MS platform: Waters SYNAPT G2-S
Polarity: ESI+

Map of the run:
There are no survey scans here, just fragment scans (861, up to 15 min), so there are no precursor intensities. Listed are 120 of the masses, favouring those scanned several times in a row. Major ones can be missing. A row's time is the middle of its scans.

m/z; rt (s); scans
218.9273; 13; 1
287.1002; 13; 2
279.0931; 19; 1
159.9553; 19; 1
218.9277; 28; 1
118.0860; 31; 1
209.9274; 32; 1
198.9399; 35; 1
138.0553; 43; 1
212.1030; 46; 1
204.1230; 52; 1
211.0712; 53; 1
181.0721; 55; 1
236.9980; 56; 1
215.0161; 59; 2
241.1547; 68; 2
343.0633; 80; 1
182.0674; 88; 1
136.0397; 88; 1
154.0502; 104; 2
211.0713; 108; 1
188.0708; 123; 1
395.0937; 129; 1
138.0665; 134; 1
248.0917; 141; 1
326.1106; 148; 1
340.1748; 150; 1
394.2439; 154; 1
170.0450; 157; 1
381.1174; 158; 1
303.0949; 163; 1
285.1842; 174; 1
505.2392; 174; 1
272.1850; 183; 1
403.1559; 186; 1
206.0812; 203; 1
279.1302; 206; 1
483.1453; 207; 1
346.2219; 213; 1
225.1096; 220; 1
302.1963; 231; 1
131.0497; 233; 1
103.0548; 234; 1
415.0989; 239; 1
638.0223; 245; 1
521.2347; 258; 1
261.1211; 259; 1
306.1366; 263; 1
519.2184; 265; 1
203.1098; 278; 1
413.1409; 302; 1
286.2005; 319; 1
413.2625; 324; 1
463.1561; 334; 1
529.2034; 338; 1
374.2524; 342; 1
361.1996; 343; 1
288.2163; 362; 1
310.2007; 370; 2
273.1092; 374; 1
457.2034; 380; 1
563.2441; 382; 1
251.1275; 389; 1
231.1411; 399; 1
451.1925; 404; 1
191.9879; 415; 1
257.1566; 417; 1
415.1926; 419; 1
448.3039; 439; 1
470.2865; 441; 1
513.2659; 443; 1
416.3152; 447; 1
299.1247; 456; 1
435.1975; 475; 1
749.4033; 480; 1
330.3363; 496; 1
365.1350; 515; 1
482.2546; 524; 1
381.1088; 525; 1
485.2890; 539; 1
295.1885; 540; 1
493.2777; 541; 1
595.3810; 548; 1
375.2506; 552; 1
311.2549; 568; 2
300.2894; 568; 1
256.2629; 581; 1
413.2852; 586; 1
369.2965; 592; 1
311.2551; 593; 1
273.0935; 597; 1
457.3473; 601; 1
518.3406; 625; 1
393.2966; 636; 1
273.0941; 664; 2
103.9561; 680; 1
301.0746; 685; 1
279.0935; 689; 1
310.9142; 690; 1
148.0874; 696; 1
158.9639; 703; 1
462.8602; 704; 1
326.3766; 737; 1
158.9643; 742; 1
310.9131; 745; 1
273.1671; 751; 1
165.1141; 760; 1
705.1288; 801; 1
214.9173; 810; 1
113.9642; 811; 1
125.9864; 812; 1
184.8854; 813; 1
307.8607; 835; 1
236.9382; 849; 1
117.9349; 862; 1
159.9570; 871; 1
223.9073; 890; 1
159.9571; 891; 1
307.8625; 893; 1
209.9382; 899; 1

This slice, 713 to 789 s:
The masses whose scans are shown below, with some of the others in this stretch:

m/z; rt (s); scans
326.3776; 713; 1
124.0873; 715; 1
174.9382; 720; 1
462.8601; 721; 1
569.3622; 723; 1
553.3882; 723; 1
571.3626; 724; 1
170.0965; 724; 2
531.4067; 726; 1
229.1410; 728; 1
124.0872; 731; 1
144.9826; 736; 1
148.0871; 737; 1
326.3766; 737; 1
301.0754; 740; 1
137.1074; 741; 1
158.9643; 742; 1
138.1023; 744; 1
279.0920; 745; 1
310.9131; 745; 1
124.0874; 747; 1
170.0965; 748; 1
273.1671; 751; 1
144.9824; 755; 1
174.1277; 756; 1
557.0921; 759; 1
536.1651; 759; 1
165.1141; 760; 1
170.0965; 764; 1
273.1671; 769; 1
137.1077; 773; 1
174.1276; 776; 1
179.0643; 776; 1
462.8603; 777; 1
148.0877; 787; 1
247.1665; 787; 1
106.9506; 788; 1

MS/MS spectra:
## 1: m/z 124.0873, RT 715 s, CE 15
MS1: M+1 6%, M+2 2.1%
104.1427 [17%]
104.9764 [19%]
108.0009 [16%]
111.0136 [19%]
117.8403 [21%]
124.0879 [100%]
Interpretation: Ion formula C6H10N3+; adduct and structure open. A better scan would help confirm this.

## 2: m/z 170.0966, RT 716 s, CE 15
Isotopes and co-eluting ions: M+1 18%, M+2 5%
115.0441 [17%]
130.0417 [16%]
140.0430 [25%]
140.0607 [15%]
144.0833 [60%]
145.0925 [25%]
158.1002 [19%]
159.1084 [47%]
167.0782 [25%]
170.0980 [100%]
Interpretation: Best ion formula, uncertain: C12H12N+. A better scan would help confirm this. Much of the strong signal is not assigned to this ion.

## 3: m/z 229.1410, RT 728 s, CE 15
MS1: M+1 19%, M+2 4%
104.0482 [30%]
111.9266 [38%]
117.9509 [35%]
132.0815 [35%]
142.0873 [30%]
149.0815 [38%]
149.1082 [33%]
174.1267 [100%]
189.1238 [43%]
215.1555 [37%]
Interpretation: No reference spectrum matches. No confident formula.

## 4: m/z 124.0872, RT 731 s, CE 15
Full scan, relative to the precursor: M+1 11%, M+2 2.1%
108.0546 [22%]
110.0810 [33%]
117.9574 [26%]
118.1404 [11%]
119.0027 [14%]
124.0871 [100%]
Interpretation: Best ion formula, uncertain: C6H10N3+. A better scan would help confirm this.

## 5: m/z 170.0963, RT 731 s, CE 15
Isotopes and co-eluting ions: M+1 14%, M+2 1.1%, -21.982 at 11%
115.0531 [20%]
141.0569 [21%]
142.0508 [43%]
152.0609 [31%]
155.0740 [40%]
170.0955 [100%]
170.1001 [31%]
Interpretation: Best ion formula, uncertain: C12H12N+. Estimated probability 0.89.

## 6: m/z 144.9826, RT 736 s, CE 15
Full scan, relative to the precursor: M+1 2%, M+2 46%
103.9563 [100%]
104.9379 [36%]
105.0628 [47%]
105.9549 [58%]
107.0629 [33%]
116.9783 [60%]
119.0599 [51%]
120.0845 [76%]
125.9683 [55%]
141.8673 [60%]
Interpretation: Best ion formula, uncertain: C5H2N2NaS+. A better scan would help confirm this. Much of the strong signal is not assigned to this ion.

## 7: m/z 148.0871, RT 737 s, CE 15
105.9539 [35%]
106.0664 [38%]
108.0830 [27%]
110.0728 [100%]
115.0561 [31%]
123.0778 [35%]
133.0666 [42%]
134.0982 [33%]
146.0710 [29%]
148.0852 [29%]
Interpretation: Best ion formula, uncertain: C8H10N3+. Much of the strong signal is not assigned to this ion. The spectrum may be mixed.

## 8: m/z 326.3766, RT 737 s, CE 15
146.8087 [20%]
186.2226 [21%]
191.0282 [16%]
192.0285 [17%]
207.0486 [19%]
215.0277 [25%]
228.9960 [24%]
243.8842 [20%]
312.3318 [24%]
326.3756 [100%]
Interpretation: Best ion formula, uncertain: C22H48N+. A better scan would help confirm this. Much of the strong signal is not assigned to this ion. The spectrum may be mixed.

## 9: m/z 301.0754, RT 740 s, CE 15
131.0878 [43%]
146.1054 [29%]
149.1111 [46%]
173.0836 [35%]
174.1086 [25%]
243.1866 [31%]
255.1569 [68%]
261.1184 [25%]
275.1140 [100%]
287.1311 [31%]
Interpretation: Ion formula C18H15NaOP+; adduct and structure open. Another ion of the same compound would help confirm this. Much of the strong signal is not assigned to this ion. The spectrum may be mixed.

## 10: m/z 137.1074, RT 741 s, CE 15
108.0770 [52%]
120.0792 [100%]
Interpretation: Ion formula C8H13N2+; adduct and structure open. A better scan would help confirm this. The spectrum may be mixed.

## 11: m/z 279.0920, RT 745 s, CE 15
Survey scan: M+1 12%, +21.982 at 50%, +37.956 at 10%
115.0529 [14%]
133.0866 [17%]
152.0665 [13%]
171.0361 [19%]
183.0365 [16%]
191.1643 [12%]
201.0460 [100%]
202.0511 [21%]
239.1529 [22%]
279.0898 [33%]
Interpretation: Tentatively Triphenylphosphine oxide, O=P(c1ccccc1)(c1ccccc1)c1ccccc1 (C18H15OP, [M+H]+). Estimated probability 0.62. Class: Benzene and substituted derivatives.
Chance of each structure for C18H15OP [M+H]+:
- Triphenylphosphine oxide, O=P(c1ccccc1)(c1ccccc1)c1ccccc1, p=0.62
- not listed, p=0.38

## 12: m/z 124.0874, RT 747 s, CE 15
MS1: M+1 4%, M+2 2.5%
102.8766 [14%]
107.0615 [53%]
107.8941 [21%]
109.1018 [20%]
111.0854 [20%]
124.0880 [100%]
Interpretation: Best ion formula, uncertain: C6H10N3+. A better scan would help confirm this.

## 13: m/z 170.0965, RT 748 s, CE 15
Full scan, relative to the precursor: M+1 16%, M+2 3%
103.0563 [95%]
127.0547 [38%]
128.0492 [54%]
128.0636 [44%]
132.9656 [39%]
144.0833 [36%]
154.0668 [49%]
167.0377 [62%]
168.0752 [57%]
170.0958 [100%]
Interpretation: Best ion formula, uncertain: C12H12N+. A better scan would help confirm this. Much of the strong signal is not assigned to this ion.

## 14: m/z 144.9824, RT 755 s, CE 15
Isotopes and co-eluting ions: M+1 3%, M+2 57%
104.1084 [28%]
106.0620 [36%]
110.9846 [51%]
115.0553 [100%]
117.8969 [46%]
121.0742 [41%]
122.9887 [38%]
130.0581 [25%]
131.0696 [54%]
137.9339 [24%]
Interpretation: Best ion formula, uncertain: C5H2N2NaS+. A better scan would help confirm this. Much of the strong signal is not assigned to this ion.

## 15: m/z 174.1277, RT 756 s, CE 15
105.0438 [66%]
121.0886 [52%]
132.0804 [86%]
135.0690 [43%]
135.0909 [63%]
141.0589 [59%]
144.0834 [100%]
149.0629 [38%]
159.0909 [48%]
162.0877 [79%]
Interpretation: Best ion formula, uncertain: C12H16N+. A better scan would help confirm this. Much of the strong signal is not assigned to this ion. The spectrum may be mixed.

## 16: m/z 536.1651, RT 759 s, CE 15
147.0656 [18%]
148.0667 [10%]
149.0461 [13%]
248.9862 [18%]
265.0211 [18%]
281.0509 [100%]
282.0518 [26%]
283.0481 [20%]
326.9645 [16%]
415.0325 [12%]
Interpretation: Likely siloxane background ion. Estimated probability 0.95.

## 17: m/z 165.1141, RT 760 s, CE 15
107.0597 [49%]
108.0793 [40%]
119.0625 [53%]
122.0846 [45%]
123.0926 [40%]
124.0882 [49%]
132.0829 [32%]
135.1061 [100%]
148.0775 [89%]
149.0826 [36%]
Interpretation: Best ion formula, uncertain: C8H13N4+. A better scan would help confirm this. The spectrum may be mixed.

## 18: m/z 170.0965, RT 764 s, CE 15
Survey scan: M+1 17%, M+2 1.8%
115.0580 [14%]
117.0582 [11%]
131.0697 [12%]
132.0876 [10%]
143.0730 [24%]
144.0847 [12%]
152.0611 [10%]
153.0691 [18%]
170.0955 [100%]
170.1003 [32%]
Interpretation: Best ion formula, uncertain: C12H12N+.

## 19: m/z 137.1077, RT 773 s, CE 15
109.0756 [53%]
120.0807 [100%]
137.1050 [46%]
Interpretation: Likely formula C8H12N2 ([M+H]+, ion C8H13N2+). A better scan would help confirm this. Estimated probability 0.81. The spectrum may be mixed.
Chance of each structure for C8H12N2 [M+H]+:
- NCc1cccc(CN)c1, p=0.23
- 2,3,3a,4,5,7-hexahydroindol-6-imine, N=C1CCC2CCN=C2C1, p=0.04
- 4-(2-aminoethyl)aniline, NCCc1ccc(N)cc1, p=0.04
- not listed, p=0.69

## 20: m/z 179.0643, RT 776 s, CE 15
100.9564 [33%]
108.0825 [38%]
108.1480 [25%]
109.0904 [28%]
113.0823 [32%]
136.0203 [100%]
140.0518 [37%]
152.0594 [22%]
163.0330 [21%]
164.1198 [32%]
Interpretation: Ion formula C9H11N2S+; adduct and structure open. A better scan would help confirm this. Much of the strong signal is not assigned to this ion. The spectrum may be mixed.

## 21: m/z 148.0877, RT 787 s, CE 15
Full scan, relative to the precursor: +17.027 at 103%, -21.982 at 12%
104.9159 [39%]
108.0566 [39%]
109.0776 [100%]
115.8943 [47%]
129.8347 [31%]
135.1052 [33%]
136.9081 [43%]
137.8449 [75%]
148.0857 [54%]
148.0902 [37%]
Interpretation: Best ion formula, uncertain: C8H10N3+. A better scan would help confirm this. Much of the strong signal is not assigned to this ion.

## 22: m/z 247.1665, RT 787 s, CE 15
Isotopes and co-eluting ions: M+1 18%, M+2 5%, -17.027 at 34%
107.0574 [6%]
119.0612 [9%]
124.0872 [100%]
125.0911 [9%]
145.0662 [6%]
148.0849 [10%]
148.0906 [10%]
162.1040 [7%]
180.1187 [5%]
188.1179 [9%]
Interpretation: Ion formula C12H19N6+; adduct and structure open. A better scan would help confirm this. Estimated probability 0.97.

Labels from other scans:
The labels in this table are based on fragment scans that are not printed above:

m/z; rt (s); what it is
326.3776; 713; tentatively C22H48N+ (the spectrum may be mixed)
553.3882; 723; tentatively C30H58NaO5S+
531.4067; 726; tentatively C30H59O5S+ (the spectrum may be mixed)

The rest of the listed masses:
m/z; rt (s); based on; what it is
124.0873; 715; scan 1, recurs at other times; probably C6H10N3+ (perhaps background, or a peak's tail)
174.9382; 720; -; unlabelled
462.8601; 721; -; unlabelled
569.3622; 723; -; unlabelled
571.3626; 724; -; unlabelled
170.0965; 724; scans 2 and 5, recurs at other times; tentatively C12H12N+ (the spectrum may be mixed) (perhaps background, or a peak's tail)
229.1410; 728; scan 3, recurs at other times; unlabelled (perhaps background, or a peak's tail)
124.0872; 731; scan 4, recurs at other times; tentatively C6H10N3+ (perhaps background, or a peak's tail)
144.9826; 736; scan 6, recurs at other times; tentatively C5H2N2NaS+ (the spectrum may be mixed) (perhaps background, or a peak's tail)
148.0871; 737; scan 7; tentatively C8H10N3+ (the spectrum may be mixed)
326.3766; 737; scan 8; tentatively C22H48N+ (the spectrum may be mixed)
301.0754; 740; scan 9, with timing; probably [M+Na]+ of the molecule that gives 279.0920 (tentatively Triphenylphosphine oxide), usually a lab contaminant
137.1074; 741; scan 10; probably C8H13N2+ (the spectrum may be mixed)
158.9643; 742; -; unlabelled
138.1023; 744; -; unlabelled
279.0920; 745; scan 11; tentatively Triphenylphosphine oxide, C18H15OP [M+H]+, usually a lab contaminant
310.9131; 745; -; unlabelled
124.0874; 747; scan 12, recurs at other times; tentatively C6H10N3+ (perhaps background, or a peak's tail)
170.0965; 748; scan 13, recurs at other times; tentatively C12H12N+ (the spectrum may be mixed) (perhaps background, or a peak's tail)
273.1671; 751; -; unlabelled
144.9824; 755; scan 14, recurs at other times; tentatively C5H2N2NaS+ (the spectrum may be mixed) (perhaps background, or a peak's tail)
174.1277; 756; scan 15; tentatively C12H16N+ (the spectrum may be mixed)
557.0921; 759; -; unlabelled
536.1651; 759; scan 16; probably a siloxane background ion
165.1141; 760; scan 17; tentatively C8H13N4+ (the spectrum may be mixed)
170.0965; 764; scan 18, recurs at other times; tentatively C12H12N+ (perhaps background, or a peak's tail)
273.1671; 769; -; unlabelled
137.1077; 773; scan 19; probably C8H12N2 [M+H]+ (the spectrum may be mixed)
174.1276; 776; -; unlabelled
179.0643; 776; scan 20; probably C9H11N2S+ (the spectrum may be mixed)
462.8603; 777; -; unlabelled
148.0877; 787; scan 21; tentatively C8H10N3+ (the spectrum may be mixed)
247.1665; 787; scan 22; probably C12H19N6+
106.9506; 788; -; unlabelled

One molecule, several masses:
- At 745 s, 2 masses probably come from one molecule, tentatively Triphenylphosphine oxide (C18H15OP), usually a lab contaminant: 279.0920 [M+H]+ and 301.0754 [M+Na]+.